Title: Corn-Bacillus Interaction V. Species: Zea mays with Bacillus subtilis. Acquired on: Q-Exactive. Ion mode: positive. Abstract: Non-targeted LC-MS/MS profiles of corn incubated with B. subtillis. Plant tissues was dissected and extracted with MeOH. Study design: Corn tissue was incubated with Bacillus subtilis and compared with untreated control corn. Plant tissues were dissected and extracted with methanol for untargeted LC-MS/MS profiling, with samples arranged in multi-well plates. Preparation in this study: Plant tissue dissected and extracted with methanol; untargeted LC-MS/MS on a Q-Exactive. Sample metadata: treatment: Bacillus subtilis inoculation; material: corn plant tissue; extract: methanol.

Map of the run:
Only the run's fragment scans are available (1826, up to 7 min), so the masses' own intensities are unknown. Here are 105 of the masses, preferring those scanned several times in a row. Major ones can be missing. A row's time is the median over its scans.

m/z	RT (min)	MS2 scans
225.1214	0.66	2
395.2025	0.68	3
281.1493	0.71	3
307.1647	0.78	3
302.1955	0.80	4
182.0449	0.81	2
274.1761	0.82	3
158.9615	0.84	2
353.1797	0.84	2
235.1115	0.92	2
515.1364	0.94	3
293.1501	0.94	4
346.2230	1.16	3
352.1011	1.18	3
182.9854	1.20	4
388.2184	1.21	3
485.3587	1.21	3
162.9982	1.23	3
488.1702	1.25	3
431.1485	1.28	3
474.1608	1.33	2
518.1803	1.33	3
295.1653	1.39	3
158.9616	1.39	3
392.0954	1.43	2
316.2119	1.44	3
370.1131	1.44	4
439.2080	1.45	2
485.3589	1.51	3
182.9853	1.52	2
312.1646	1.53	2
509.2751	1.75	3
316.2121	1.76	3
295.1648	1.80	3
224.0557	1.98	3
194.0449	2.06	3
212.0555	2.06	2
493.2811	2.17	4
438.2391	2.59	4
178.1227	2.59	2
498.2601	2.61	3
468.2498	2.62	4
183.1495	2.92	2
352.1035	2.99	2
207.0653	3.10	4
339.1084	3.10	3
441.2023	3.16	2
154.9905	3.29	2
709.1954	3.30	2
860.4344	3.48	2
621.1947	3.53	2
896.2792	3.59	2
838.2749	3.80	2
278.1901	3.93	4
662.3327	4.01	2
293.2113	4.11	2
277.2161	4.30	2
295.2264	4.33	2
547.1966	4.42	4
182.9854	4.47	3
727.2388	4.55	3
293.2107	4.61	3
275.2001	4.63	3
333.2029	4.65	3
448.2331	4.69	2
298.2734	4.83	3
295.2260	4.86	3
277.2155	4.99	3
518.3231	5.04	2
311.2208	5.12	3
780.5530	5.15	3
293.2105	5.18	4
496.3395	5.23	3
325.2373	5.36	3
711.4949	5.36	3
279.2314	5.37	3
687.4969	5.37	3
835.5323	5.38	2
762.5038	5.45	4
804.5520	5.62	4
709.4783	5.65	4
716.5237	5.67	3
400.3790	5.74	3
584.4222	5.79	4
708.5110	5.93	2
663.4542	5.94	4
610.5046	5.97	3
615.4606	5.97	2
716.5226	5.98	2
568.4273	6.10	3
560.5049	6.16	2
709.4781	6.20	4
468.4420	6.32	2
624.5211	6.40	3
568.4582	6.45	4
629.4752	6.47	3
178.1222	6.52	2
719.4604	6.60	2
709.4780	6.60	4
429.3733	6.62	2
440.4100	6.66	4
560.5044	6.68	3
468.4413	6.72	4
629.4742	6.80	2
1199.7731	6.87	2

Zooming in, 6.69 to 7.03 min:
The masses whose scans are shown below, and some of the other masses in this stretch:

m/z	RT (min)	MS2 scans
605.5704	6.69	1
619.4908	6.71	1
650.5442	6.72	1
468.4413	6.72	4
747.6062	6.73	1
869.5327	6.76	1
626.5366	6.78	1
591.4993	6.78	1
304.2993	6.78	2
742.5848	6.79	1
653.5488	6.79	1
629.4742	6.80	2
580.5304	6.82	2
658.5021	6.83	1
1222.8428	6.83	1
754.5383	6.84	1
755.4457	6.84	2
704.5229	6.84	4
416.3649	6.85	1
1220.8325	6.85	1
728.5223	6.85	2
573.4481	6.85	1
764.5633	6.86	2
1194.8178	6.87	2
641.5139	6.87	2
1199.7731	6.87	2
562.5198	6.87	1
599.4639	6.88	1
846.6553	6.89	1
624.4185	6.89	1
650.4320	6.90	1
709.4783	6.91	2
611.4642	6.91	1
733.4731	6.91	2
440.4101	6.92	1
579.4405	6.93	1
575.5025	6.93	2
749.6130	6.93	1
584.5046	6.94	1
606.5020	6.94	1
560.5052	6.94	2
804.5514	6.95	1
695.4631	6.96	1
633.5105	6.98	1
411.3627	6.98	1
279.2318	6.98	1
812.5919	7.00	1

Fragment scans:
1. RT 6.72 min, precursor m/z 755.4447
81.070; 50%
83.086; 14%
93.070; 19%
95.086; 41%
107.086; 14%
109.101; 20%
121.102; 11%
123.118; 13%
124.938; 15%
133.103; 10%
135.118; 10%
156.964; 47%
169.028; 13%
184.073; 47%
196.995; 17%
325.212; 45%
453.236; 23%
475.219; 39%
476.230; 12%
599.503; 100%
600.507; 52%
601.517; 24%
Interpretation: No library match. No formula scored well. Low-mass fragments fit 109.101 C8H13+, 107.086 C8H11+, 95.086 C7H11+, 93.070 C7H9+, 83.086 C6H11+, 81.070 C6H9+.

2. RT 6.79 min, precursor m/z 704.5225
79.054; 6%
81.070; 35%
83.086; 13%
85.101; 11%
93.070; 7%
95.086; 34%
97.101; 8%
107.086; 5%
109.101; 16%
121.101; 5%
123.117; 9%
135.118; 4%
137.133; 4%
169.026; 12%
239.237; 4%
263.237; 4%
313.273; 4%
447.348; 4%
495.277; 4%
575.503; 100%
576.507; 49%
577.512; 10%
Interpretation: Likely formula C38H71O8P ([M+NH4]+, ion C38H75NO8P+). (p = 0.97).
Peak formulas, by exact mass: 79.054 = C6H7+; 81.070 = C6H9+; 83.086 = C6H11+; 85.101 = C6H13+; 93.070 = C7H9+; 95.086 = C7H11+; 97.101 = C7H13+; 107.086 = C8H11+; 109.101 = C8H13+; 121.101 = C9H13+; 123.117 = C9H15+; 169.026 = C4H10O5P+; 239.237 = C16H31O+; 575.503 = C37H67O4+

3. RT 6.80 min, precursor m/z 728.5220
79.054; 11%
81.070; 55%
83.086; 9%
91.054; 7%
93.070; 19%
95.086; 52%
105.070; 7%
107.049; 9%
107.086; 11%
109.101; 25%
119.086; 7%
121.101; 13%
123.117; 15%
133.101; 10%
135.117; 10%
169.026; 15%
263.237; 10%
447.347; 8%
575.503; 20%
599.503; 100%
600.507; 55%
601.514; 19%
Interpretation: Likely CCCCCC=CCC=CCCCCCCCC(=O)OCC(COP(=O)(O)OC)OC(=O)CCCCCCCC=CCC=CCCCCC or a close isomer (C40H71O8P, [M+NH4]+). (p = 0.72).
Peak formulas, by exact mass: 79.054 = C6H7+; 81.070 = C6H9+; 83.086 = C6H11+; 91.054 = C7H7+; 93.070 = C7H9+; 95.086 = C7H11+; 105.070 = C8H9+; 107.049 = C7H7O+; 107.086 = C8H11+; 109.101 = C8H13+; 119.086 = C9H11+; 121.101 = C9H13+; 123.117 = C9H15+; 133.101 = C10H13+; 135.117 = C10H15+; 169.026 = C4H10O5P+; 263.237 = C18H31O+; 447.347 = C28H47O4+; 575.503 = C37H67O4+; 599.503 = C39H67O4+

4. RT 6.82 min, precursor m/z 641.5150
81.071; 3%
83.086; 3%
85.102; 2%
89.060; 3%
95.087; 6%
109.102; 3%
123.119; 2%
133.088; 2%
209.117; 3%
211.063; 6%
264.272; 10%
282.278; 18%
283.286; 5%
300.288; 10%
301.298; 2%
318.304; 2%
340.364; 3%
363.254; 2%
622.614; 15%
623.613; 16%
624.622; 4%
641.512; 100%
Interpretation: Ion formula probably C39H70NaO5+. A better scan would help confirm this.

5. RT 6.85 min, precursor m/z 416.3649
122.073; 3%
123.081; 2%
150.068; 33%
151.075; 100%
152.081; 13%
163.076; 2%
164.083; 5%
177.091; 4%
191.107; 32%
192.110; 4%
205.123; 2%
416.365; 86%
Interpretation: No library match. Ranked ion formulas (unconfirmed): C24H51NO2P+ 0.12.

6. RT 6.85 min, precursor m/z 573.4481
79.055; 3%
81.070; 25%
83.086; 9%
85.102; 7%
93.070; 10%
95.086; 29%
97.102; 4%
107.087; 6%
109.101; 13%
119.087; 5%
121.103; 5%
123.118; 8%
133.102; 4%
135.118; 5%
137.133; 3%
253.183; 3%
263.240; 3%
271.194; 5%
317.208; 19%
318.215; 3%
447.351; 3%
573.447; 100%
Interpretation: Ion formula probably C34H62NaO5+.
Peak formulas, by exact mass: 79.055 = C6H7+; 81.070 = C6H9+; 83.086 = C6H11+; 85.102 = C6H13+; 93.070 = C7H9+; 95.086 = C7H11+; 97.102 = C7H13+; 109.101 = C8H13+; 133.102 = C10H13+; 137.133 = C10H17+; 317.208 = C18H30NaO3+; 573.447 = C34H62NaO5+ precursor

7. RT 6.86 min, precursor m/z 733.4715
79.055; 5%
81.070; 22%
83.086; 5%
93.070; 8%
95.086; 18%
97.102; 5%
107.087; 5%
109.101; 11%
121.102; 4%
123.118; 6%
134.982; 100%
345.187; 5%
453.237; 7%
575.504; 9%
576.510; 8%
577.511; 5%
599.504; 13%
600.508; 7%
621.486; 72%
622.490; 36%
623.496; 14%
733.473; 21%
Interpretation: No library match. No formula scored well. Low-mass fragments fit 109.101 C8H13+, 95.086 C7H11+, 93.070 C7H9+, 81.070 C6H9+, 79.055 C6H7+.

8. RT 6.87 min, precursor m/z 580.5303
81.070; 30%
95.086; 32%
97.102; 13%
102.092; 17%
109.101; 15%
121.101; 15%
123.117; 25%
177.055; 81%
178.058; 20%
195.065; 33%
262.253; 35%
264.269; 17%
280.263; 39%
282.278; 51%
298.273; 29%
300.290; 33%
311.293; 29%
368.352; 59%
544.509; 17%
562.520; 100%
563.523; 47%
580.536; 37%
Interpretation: Likely formula C36H69NO4 ([M+H]+, ion C36H70NO4+). (p = 0.85).
Peak formulas, by exact mass: 81.070 = C6H9+; 95.086 = C7H11+; 97.102 = C7H13+; 109.101 = C8H13+; 121.101 = C9H13+; 123.117 = C9H15+; 262.253 = C18H32N+; 264.269 = C18H34N+; 280.263 = C18H34NO+; 282.278 = C18H36NO+; 298.273 = C18H36NO2+; 300.290 = C18H38NO2+; 311.293 = C20H39O2+; 368.352 = C23H46NO2+; 544.509 = C36H66NO2+; 562.520 = C36H68NO3+; 580.536 = C36H70NO4+ precursor

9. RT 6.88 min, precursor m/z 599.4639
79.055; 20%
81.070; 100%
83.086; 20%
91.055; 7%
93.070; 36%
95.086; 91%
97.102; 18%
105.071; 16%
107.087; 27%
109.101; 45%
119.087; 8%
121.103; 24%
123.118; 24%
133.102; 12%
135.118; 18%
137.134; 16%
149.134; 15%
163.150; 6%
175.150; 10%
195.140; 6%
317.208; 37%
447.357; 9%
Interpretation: Likely formula C36H64O5 ([M+Na]+, ion C36H64NaO5+). This ion alone may not settle the call. (p = 0.82).
Peak formulas, by exact mass: 79.055 = C6H7+; 81.070 = C6H9+; 83.086 = C6H11+; 91.055 = C7H7+; 93.070 = C7H9+; 95.086 = C7H11+; 109.101 = C8H13+; 119.087 = C9H11+; 133.102 = C10H13+; 317.208 = C18H30NaO3+

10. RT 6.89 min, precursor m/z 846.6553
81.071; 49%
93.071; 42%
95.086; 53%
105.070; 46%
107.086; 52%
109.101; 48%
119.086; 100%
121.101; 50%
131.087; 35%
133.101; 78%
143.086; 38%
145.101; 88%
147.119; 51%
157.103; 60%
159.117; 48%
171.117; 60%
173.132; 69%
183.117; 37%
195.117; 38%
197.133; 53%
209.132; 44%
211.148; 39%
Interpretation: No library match. No formula scored well. Low-mass fragments fit 173.132 C13H17+, 171.117 C13H15+, 159.117 C12H15+, 145.101 C11H13+, 143.086 C11H11+, 133.101 C10H13+, 121.101 C9H13+, 119.086 C9H11+, 109.101 C8H13+, 107.086 C8H11+, 105.070 C8H9+, 95.086 C7H11+, 93.071 C7H9+, 81.071 C6H9+.

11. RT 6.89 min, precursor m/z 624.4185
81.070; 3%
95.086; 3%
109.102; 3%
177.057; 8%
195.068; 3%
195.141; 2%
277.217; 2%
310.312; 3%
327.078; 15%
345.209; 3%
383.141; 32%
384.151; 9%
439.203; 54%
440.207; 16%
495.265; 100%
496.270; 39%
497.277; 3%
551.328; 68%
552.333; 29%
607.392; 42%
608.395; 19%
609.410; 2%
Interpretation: Ion formula probably C38H59NO4P+. (p = 0.64).
Ranked candidates for C38H55O4P [M+NH4]+: CC(C)(C)c1ccc(OP(=O)(Oc2ccc(C(C)(C)C)cc2C(C)(C)C)Oc2ccc(C(C)(C)C)cc2C(C)(C)C)cc1 (in silico): 17%; not listed: 83%
Peak formulas, by exact mass: 327.078 = C18H16O4P+; 383.141 = C22H24O4P+; 439.203 = C26H32O4P+; 495.265 = C30H40O4P+; 551.328 = C34H48O4P+; 607.392 = C38H56O4P+

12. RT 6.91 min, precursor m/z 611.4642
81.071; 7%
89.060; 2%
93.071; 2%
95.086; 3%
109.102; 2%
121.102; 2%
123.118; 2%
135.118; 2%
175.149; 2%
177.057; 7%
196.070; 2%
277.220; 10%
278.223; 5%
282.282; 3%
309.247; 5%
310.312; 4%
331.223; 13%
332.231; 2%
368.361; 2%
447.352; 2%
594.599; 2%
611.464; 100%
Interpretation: Ion formula probably C37H64NaO5+.

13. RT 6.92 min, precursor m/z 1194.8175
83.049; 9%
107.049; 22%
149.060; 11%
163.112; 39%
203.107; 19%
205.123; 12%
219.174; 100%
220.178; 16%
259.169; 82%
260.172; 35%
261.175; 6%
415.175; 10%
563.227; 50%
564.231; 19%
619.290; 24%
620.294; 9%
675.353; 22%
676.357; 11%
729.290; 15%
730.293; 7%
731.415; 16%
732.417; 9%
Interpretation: Tentatively Antioxidant 1010, CC(C)(C)c1cc(CCC(=O)OCC(COC(=O)CCc2cc(C(C)(C)C)c(O)c(C(C)(C)C)c2)(COC(=O)CCc2cc(C(C)(C)C)c(O)c(C(C)(C)C)c2)COC(=O)CCc2cc(C(C)(C)C)c(O)c(C(C)(C)C)c2)cc(C(C)(C)C)c1O (C73H108O12, [M+NH4]+). A better scan would help confirm this. (p = 0.63).
Ranked candidates for C73H108O12 [M+NH4]+: Antioxidant 1010, CC(C)(C)c1cc(CCC(=O)OCC(COC(=O)CCc2cc(C(C)(C)C)c(O)c(C(C)(C)C)c2)(COC(=O)CCc2cc(C(C)(C)C)c(O)c(C(C)(C)C)c2)COC(=O)CCc2cc(C(C)(C)C)c(O)c(C(C)(C)C)c2)cc(C(C)(C)C)c1O: 63%; not listed: 37%
Peak formulas, by exact mass: 83.049 = C5H7O+; 107.049 = C7H7O+; 149.060 = C9H9O2+; 163.112 = C11H15O+; 203.107 = C13H15O2+; 205.123 = C13H17O2+; 219.174 = C15H23O+; 259.169 = C17H23O2+; 415.175 = C23H27O7+; 675.353 = C40H51O9+; 676.357 = C40H52O9+•; 729.290 = C41H45O12+; 731.415 = C44H59O9+

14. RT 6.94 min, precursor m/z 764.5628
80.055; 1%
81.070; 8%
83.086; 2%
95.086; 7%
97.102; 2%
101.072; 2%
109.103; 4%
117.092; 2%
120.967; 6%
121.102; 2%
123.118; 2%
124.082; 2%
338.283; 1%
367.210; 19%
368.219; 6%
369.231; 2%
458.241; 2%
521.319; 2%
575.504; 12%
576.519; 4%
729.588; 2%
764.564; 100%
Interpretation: Ion formula probably C42H79NNaO9+. A better scan would help confirm this. (p = 0.70).
Peak formulas, by exact mass: 81.070 = C6H9+; 83.086 = C6H11+; 95.086 = C7H11+; 97.102 = C7H13+; 117.092 = C6H13O2+; 367.210 = C18H32NaO6+; 576.519 = C33H70NO6+; 764.564 = C42H79NNaO9+ precursor

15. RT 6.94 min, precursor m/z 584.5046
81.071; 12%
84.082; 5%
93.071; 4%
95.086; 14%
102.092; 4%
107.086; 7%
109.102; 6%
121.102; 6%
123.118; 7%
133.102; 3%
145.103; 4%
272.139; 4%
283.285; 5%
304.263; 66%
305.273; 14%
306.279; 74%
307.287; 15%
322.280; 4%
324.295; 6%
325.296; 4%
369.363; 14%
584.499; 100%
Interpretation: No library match. Ranked ion formulas (unconfirmed): C38H66NO3+ 0.73. Top candidate: [M+H]+ of C38H65NO3. If C38H66NO3+: assigned product ions: 306.279 C20H36NO+, 304.263 C20H34NO+, 121.102 C9H13+, 109.102 C8H13+, 107.086 C8H11+, 102.092 C5H12NO+, 95.086 C7H11+, 93.071 C7H9+, 81.071 C6H9+.

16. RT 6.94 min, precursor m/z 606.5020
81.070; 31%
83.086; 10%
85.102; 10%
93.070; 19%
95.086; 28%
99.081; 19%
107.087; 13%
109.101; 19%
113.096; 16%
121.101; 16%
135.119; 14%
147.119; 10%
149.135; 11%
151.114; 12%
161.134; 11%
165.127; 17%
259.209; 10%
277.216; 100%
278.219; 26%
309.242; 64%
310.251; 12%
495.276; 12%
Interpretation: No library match. No formula scored well. Low-mass fragments fit 121.101 C9H13+, 113.096 C7H13O+, 109.101 C8H13+, 95.086 C7H11+, 93.070 C7H9+, 85.102 C6H13+, 83.086 C6H11+, 81.070 C6H9+.

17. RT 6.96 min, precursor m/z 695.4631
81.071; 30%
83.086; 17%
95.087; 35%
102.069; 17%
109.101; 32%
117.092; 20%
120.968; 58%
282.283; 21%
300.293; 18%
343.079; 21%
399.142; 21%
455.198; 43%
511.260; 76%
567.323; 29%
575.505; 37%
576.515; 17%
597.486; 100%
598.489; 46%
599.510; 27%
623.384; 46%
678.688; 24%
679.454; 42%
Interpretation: Ion formula C37H69NaO8P+; adduct and structure open. A better scan would help confirm this.

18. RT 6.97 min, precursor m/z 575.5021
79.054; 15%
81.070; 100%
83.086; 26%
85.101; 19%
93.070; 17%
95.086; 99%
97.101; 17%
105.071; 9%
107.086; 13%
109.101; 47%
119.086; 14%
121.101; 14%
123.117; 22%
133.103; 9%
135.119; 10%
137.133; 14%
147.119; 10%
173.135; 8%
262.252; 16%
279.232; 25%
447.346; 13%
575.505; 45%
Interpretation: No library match. Ranked ion formulas (unconfirmed): C37H67O4+ 0.68. If C37H67O4+: peaks explained: 447.346 C28H47O4+, 279.232 C18H31O2+, 137.133 C10H17+, 123.117 C9H15+, 121.101 C9H13+, 119.086 C9H11+, 109.101 C8H13+, 107.086 C8H11+, 97.101 C7H13+, 95.086 C7H11+, 93.070 C7H9+, 85.101 C6H13+, 83.086 C6H11+, 81.070 C6H9+, 79.054 C6H7+.

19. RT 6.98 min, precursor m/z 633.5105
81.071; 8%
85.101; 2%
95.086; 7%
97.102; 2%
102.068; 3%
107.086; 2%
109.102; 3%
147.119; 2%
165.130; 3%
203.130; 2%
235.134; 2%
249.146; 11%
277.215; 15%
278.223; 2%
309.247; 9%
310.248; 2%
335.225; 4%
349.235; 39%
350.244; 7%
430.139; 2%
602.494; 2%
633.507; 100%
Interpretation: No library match. No formula scored well. Low-mass fragments fit 107.086 C8H11+, 95.086 C7H11+, 85.101 C6H13+, 81.071 C6H9+.

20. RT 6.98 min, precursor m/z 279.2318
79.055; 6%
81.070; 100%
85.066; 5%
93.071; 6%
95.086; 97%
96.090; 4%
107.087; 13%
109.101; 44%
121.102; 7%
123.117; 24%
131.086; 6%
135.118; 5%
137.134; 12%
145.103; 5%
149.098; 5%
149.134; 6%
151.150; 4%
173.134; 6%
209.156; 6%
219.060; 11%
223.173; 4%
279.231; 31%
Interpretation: Likely the lipid FA 18:3 (C18H30O2, [M+H]+). (p = 0.83).
Peak formulas, by exact mass: 79.055 = C6H7+; 81.070 = C6H9+; 85.066 = C5H9O+; 93.071 = C7H9+; 95.086 = C7H11+; 109.101 = C8H13+; 121.102 = C9H13+; 123.117 = C9H15+; 131.086 = C10H11+; 135.118 = C10H15+; 279.231 = C18H31O2+ precursor

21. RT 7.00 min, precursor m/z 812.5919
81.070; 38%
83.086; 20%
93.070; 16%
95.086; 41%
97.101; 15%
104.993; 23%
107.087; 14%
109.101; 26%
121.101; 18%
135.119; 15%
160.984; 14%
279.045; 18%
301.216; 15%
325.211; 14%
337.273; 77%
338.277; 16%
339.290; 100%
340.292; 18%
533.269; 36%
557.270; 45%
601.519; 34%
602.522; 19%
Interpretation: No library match. No formula scored well. Low-mass fragments fit 121.101 C9H13+, 109.101 C8H13+, 97.101 C7H13+, 95.086 C7H11+, 93.070 C7H9+, 83.086 C6H11+, 81.070 C6H9+.

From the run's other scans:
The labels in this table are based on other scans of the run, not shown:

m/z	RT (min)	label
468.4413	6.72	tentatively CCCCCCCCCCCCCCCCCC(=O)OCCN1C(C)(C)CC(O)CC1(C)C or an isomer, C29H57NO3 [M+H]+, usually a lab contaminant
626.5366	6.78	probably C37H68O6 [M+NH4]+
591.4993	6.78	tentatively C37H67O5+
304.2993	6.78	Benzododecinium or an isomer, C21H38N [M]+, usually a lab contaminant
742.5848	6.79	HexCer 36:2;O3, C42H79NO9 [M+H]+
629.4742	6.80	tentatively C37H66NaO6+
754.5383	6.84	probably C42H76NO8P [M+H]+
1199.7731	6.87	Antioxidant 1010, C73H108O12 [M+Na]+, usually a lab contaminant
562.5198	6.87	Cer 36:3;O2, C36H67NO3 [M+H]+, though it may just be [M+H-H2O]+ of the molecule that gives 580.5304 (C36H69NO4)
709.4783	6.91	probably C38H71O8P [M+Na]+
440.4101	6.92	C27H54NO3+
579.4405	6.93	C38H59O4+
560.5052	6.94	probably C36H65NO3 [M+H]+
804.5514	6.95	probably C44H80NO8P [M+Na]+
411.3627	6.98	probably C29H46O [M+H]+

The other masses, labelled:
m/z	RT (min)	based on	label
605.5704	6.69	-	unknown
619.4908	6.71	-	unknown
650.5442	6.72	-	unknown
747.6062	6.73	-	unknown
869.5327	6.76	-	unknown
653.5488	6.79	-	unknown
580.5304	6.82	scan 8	probably C36H69NO4 [M+H]+
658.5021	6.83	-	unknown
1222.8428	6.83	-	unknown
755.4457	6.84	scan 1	unknown
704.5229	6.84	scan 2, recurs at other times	probably C38H71O8P [M+NH4]+ (perhaps background, or a peak's tail)
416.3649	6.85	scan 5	unknown
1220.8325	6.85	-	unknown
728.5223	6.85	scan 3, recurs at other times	likely CCCCCC=CCC=CCCCCCCCC(=O)OCC(COP(=O)(O)OC)OC(=O)CCCCCCCC=CCC=CCCCCC or an isomer, C40H71O8P [M+NH4]+ (perhaps background, or a peak's tail)
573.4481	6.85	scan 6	tentatively C34H62NaO5+
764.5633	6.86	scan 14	tentatively C42H79NNaO9+
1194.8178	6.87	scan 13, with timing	probably [M+NH4]+ of the molecule that gives 1199.7731 (Antioxidant 1010), usually a lab contaminant
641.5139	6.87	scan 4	tentatively C39H70NaO5+
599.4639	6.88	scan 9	probably C36H64O5 [M+Na]+
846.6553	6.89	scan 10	unknown
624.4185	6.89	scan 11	tentatively C38H59NO4P+
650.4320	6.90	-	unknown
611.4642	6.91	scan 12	tentatively C37H64NaO5+
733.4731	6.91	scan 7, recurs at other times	unknown (perhaps background, or a peak's tail)
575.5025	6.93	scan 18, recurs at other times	unknown (perhaps background, or a peak's tail)
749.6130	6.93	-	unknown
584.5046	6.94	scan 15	unknown
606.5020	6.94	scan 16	unknown
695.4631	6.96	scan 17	probably C37H69NaO8P+
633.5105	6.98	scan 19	unknown
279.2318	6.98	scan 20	likely FA 18:3, C18H30O2 [M+H]+
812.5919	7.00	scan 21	unknown

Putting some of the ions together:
- At 6.87 min, 2 masses probably come from one molecule, Antioxidant 1010 (C73H108O12), usually a lab contaminant: 1199.7731 [M+Na]+ and 1194.8178 [M+NH4]+.